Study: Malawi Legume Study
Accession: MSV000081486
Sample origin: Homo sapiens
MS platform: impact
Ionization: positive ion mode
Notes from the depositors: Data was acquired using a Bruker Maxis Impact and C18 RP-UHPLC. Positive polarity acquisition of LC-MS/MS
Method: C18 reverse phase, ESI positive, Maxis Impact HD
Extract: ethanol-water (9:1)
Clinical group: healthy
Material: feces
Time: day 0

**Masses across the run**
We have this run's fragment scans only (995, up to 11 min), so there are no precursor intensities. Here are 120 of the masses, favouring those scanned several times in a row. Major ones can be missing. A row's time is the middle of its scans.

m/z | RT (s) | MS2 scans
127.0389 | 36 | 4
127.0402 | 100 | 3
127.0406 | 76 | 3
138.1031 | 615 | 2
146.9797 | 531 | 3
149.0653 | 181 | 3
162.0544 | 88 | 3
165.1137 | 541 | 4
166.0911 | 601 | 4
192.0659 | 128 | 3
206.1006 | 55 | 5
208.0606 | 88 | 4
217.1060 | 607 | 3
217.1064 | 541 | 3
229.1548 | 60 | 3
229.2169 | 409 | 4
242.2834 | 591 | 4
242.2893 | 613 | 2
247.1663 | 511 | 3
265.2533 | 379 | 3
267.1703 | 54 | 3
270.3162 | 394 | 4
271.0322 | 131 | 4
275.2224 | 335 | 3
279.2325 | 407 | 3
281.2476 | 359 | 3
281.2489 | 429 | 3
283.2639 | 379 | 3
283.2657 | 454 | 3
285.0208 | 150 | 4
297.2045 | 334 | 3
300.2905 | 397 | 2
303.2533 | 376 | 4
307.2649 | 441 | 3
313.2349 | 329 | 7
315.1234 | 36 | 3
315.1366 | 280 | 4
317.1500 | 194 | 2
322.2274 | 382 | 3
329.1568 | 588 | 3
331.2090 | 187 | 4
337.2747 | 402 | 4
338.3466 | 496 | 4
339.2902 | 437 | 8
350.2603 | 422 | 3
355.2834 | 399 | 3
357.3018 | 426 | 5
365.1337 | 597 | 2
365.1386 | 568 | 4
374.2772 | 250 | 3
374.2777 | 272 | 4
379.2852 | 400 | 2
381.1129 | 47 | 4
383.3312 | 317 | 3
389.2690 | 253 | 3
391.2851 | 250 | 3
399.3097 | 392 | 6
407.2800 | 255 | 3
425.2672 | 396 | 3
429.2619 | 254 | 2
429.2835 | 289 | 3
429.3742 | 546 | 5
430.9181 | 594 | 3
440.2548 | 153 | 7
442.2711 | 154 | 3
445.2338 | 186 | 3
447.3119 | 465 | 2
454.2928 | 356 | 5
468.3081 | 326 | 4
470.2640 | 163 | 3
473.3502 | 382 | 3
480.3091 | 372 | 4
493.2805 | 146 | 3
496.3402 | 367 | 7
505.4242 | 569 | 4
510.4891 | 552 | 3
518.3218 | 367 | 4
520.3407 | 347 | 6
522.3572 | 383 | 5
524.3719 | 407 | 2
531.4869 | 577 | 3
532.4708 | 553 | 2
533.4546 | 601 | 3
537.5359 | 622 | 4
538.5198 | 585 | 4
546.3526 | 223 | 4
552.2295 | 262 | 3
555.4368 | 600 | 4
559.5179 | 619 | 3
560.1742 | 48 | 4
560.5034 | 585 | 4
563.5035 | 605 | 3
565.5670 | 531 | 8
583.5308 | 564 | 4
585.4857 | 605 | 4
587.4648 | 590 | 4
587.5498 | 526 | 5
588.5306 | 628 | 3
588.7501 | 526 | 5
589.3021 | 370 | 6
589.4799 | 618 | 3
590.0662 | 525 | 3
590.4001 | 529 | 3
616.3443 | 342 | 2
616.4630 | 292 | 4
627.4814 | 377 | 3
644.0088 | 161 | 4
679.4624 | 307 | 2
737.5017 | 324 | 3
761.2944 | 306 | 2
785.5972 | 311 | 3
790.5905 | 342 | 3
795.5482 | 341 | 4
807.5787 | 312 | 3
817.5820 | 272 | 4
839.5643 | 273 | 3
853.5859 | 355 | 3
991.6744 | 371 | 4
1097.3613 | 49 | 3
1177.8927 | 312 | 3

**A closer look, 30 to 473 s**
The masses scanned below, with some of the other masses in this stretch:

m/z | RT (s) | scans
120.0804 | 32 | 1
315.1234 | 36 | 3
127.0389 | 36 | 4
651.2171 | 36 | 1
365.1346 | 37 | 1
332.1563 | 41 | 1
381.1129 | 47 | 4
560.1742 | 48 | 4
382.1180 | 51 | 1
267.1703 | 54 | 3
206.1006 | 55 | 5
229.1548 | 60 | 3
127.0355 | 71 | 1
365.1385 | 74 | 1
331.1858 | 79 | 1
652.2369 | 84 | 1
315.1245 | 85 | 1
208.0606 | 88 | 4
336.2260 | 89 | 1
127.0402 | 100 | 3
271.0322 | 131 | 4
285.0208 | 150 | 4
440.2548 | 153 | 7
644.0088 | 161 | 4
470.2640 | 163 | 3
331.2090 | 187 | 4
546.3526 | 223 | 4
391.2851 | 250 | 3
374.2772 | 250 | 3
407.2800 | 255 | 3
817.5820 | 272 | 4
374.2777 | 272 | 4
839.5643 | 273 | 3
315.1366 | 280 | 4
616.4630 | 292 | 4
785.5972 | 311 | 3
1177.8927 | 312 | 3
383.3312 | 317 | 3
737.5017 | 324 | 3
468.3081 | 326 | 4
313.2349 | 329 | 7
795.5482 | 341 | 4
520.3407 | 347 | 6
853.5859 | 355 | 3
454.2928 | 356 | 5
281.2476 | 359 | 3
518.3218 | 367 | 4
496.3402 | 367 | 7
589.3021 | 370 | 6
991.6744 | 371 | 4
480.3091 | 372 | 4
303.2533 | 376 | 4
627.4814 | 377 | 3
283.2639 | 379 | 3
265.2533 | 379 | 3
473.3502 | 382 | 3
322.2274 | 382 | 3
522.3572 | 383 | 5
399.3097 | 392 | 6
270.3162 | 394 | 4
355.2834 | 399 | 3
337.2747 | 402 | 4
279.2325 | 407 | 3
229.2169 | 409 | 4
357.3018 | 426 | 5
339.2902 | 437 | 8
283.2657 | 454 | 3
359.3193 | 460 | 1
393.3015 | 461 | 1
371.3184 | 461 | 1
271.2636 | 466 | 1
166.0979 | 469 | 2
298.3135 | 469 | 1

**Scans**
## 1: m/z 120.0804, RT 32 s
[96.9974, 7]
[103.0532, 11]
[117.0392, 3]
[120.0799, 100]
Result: Tentative composition C8H10N+. Confidence 0.88.
Peak formulas, by exact mass: 103.0532: C8H7+ (NH3 lost); 120.0799: precursor

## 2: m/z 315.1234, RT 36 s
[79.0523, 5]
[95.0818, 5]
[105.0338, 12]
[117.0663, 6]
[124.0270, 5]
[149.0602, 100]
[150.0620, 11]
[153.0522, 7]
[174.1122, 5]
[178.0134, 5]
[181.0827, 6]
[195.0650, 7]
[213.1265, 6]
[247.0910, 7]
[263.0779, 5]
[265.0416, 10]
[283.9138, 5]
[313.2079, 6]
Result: C18H19O5+; most likely C18H18O5 as [M+H]+. No structure assigned. Confidence 0.87.
Candidates for C18H18O5 [M+H]+, with the chance of each: 45% Diethylene glycol dibenzoate, O=C(OCCOCCOC(=O)c1ccccc1)c1ccccc1; 55% not listed
Peak formulas, by exact mass: 105.0338: C7H5O+; 149.0602: C9H9O2+ (C9H10O3 lost); 195.0650: C10H11O4+ (C8H8O lost); 213.1265: C15H17O+ (C3H2O4 lost)

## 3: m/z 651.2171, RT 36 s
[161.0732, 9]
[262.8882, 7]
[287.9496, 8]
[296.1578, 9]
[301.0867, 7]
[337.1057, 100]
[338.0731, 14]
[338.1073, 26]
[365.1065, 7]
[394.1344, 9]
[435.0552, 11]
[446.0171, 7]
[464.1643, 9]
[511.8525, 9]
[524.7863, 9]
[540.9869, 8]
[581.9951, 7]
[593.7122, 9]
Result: Comes out with scan 2, and the two masses fit one molecule, C18H18O5, as [M+H]+ there and [2M+Na]+ here. [2M+Na]+ of C18H18O5; best candidate, uncertain: Diethylene glycol dibenzoate, O=C(OCCOCCOC(=O)c1ccccc1)c1ccccc1. This ion alone may not settle the call. Confidence 0.68.
Peak formulas, by exact mass: 301.0867: C20H13O3+

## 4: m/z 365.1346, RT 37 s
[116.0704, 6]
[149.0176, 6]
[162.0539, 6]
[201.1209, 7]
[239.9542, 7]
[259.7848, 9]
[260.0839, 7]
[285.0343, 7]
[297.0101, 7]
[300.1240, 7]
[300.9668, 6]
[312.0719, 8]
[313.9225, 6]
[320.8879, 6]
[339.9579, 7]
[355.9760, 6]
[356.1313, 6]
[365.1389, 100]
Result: Tentative composition C20H22NaO5+. This ion alone may not settle the call.

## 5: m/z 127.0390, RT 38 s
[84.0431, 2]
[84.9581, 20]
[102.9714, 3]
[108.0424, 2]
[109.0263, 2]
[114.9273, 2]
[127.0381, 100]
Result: Likely inorganic or metal-containing ion. Confidence 0.80.

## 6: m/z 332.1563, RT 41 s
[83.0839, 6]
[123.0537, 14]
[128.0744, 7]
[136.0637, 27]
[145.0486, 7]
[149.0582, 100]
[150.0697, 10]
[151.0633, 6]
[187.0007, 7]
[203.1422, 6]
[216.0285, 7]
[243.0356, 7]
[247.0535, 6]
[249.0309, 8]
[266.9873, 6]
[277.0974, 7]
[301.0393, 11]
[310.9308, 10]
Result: Unknown.

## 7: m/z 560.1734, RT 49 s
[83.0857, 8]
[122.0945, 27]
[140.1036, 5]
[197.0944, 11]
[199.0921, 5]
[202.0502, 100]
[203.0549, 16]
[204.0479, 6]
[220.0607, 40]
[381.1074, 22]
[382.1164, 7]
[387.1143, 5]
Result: Small ions: 83.0857 C6H11+. Formula candidates: C25H31NNaO12+ 0.14.

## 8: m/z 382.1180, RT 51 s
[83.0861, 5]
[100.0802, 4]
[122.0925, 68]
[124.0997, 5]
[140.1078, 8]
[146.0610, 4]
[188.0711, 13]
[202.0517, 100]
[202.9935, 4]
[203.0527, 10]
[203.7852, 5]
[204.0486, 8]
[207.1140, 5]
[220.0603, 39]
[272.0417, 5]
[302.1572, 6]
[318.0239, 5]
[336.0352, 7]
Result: Tentative composition C12H26N2NaO6S2+. What was isolated is the M+1 isotope of that ion. Confidence 0.66.

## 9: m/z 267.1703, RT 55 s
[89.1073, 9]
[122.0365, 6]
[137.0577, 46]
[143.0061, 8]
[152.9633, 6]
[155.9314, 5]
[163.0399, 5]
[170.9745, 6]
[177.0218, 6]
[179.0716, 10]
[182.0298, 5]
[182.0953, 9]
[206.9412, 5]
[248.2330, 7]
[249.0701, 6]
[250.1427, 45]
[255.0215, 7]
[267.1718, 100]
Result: Tentative composition C14H23N2O3+.

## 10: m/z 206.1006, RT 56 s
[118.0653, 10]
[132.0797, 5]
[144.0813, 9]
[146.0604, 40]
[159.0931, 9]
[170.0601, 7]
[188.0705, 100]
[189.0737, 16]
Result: Small ions: 144.0813 C10H10N+, 118.0653 C8H8N+.

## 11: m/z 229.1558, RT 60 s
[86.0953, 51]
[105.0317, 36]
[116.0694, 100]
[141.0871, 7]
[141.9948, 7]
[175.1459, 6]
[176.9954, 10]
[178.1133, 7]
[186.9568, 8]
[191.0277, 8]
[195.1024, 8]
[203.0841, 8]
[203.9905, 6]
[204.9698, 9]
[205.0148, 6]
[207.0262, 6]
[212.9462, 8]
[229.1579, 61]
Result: No annotation.

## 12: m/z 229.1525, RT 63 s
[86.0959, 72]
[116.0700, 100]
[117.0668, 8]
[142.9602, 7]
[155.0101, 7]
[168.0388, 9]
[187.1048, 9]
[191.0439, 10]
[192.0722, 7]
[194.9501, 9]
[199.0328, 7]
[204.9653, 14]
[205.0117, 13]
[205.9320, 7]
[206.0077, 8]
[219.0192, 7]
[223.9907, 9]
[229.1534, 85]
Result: Small ions: 116.0700 C5H10NO2+, 86.0959 C5H12N+. Often a marker: 86.0959 (leucine or isoleucine immonium); isomers are possible.

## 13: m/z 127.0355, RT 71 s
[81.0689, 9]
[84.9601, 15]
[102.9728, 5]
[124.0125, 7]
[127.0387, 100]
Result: Likely inorganic or metal-containing ion. A better scan would help confirm this. Confidence 0.66.

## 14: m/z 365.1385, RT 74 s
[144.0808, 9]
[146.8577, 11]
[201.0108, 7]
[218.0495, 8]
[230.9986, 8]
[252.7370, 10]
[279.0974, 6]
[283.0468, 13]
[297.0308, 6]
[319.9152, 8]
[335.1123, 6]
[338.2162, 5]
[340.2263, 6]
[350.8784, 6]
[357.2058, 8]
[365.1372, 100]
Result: Tentative composition C20H22NaO5+. This ion alone may not settle the call.

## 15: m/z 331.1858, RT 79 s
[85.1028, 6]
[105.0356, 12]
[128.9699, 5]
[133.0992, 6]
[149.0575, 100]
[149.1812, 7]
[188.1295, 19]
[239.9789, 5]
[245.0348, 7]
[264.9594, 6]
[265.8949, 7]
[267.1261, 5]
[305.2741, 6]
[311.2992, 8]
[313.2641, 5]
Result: Tentative composition C18H28NaO4+. A better scan would help confirm this. Confidence 0.60.
Candidates for C18H28O4 [M+Na]+, with the chance of each: 31% 2-(2-heptoxyethoxy)ethyl benzoate, CCCCCCCOCCOCCOC(=O)c1ccccc1; 69% not listed
Peak formulas, by exact mass: 149.0575: C7H10NaO2+ (C11H18O2 lost)

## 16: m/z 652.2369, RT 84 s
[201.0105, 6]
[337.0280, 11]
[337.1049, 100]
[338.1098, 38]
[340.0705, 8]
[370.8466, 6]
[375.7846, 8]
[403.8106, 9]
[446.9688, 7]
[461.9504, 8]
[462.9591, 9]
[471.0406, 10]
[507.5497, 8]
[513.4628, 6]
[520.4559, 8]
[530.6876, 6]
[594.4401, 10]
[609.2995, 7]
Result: Formula candidates: C27H43NO15P+ 0.09.

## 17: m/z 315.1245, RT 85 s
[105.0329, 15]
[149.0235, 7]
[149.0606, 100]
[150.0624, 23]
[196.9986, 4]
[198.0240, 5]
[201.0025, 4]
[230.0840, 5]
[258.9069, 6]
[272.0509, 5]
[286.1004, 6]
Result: [M+H]+ of C18H18O5, probably Diethylene glycol dibenzoate, O=C(OCCOCCOC(=O)c1ccccc1)c1ccccc1. A better scan would help confirm this. Confidence 0.83.
Candidates for C18H18O5 [M+H]+, with the chance of each: 83% Diethylene glycol dibenzoate, O=C(OCCOCCOC(=O)c1ccccc1)c1ccccc1; 17% not listed
Peak formulas, by exact mass: 105.0329: C7H5O+ benzoyl; 149.0235: C8H5O3+ (C10H14O2 lost); 149.0606: C9H9O2+ (piece *CCOC(=O)c1ccccc1)

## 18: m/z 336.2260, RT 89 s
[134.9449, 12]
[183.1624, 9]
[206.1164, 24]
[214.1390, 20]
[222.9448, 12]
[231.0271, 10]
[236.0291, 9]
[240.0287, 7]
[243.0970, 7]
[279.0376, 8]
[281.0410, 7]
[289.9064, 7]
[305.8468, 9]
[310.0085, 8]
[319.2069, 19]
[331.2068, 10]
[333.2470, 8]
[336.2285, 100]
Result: Tentative composition C18H30N3O3+. A better scan would help confirm this.

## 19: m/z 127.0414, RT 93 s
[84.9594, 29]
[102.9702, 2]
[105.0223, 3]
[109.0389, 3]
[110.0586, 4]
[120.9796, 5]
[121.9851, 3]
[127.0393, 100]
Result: Likely inorganic or metal-containing ion. A better scan would help confirm this. Confidence 0.68.

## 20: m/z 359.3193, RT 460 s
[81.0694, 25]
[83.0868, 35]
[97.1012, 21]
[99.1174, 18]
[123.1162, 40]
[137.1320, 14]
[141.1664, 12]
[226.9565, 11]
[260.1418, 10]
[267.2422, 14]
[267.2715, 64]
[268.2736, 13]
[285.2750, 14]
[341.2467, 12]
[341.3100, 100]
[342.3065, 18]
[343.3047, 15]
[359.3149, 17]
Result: Composition C21H43O4+; not identified further. A better scan would help confirm this.

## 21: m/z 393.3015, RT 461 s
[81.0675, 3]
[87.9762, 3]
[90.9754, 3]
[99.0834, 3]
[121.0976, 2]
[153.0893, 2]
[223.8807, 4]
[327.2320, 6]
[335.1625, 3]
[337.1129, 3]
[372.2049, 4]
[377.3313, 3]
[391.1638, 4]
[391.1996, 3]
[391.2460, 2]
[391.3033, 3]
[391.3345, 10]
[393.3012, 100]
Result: Tentative composition C24H41O4+. A better scan would help confirm this.

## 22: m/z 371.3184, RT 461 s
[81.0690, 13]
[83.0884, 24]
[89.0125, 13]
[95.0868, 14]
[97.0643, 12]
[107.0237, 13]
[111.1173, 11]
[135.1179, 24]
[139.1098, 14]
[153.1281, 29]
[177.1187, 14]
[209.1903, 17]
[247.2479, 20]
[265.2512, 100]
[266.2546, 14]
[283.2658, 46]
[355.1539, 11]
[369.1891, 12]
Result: Tentative composition C22H43O4+. A better scan would help confirm this. Confidence 0.85.
Peak formulas, by exact mass: 81.0690: C6H9+; 97.0643: C6H9O+; 111.1173: C8H15+; 135.1179: C10H15+; 153.1281: C10H17O+; 209.1903: C14H25O+ (C8H18O3 lost); 265.2512: C18H33O+ (C4H10O3 lost)

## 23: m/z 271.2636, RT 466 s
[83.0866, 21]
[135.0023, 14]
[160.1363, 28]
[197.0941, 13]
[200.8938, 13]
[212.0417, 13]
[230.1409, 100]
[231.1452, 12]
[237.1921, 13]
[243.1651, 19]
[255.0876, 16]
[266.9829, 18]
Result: Composition C17H35O2+; not identified further. A better scan would help confirm this.

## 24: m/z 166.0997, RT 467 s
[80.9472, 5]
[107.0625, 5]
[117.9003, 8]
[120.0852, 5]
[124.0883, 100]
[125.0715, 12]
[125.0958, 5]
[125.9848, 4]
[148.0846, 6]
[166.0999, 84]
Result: Neutral losses: C2H2O to 124.0883. Small ions: 125.0715 C6H9N2O+.

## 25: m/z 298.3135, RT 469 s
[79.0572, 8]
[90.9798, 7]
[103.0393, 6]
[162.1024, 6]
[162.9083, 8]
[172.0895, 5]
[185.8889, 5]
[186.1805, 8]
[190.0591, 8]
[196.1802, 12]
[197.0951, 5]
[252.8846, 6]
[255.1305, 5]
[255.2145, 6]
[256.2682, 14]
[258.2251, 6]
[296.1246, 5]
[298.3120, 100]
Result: Tentative composition C19H40NO+. A better scan would help confirm this.

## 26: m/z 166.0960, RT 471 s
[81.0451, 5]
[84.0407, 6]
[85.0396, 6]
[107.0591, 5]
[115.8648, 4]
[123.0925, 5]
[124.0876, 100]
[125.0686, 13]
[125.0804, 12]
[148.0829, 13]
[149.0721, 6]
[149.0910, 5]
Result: Small ions: 85.0396 C3H5N2O+. Formula candidates: C6H13N3NaO+ 0.31.

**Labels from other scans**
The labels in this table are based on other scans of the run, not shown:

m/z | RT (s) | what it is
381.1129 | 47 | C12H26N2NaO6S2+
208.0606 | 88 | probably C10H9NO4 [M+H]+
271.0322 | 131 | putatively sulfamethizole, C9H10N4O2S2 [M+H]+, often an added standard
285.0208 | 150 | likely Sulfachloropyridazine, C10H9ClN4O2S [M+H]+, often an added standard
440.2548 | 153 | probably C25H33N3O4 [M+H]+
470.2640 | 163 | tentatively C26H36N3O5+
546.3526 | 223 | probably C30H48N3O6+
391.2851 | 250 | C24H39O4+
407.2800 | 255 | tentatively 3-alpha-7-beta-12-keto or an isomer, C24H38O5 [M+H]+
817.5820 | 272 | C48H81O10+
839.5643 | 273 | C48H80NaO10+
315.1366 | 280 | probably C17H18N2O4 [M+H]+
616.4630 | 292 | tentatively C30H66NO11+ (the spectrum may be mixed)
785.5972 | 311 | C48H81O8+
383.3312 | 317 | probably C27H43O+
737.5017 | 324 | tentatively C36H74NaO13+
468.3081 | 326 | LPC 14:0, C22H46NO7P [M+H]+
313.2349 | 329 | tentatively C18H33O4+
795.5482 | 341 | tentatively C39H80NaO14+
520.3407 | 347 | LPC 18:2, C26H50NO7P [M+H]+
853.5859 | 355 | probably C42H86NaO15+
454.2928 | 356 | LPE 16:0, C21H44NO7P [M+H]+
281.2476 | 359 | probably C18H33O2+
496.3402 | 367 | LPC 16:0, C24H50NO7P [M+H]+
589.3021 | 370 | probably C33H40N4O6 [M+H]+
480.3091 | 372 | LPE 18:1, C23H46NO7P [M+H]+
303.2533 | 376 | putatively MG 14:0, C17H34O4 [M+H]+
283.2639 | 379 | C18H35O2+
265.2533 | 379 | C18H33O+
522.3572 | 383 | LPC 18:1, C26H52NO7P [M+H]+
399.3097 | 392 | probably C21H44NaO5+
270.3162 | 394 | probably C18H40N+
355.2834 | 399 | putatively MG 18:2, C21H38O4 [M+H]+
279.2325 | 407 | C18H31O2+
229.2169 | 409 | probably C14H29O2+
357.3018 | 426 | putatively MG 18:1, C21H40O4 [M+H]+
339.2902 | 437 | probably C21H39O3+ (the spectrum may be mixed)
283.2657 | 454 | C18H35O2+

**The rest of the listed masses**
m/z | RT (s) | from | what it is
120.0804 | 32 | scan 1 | tentatively C8H10N+
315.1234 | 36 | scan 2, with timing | probably [M+H]+ of the molecule that gives 651.2171 (tentatively Diethylene glycol dibenzoate), usually a lab contaminant
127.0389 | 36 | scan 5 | probably an inorganic or metal-containing ion
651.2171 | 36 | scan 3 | tentatively Diethylene glycol dibenzoate, C18H18O5 [2M+Na]+, usually a lab contaminant
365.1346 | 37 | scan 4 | tentatively C20H22NaO5+
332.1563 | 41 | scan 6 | no label
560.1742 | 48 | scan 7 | no label
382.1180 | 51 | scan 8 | perhaps an isotope peak of C12H26N2NaO6S2+
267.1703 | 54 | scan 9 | tentatively C14H23N2O3+
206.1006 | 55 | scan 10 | no label
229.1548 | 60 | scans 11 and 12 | no label
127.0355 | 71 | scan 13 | probably an inorganic or metal-containing ion
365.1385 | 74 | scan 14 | tentatively C20H22NaO5+
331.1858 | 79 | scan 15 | tentatively C18H28NaO4+
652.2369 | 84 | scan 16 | no label
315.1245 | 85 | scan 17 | likely Diethylene glycol dibenzoate, C18H18O5 [M+H]+, usually a lab contaminant
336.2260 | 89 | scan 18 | tentatively C18H30N3O3+
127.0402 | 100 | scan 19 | probably an inorganic or metal-containing ion
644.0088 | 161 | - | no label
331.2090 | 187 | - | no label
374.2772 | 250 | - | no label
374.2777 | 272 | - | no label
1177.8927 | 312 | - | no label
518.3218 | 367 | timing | probably [M+Na]+ of the molecule that gives 496.3402 (LPC 16:0)
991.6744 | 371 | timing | probably [2M+H]+ of the molecule that gives 496.3402 (LPC 16:0)
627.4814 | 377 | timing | probably [2M+Na]+ of the molecule that gives 303.2533 (putatively MG 14:0)
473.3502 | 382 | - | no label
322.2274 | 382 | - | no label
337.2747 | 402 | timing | probably [M+H-H2O]+ of the molecule that gives 355.2834 (putatively MG 18:2)
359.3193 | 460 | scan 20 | probably C21H43O4+
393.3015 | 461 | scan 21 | tentatively C24H41O4+
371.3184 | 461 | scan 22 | tentatively C22H43O4+
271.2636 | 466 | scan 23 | probably C17H35O2+
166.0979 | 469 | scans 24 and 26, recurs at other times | no label (perhaps background, or a peak's tail)
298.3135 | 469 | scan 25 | tentatively C19H40NO+

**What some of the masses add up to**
- At 36 s, 2 masses probably come from one molecule, tentatively Diethylene glycol dibenzoate (C18H18O5), usually a lab contaminant: 651.2171 [2M+Na]+ and 315.1234 [M+H]+.
- At 367 s, 3 masses probably come from one molecule, LPC 16:0 (C24H50NO7P): 496.3402 [M+H]+, 518.3218 [M+Na]+ and 991.6744 [2M+H]+.
- At 376 s, 2 masses probably come from one molecule, putatively MG 14:0 (C17H34O4): 303.2533 [M+H]+ and 627.4814 [2M+Na]+.
- At 399 s, 2 masses probably come from one molecule, putatively MG 18:2 (C21H38O4): 355.2834 [M+H]+ and 337.2747 [M+H-H2O]+.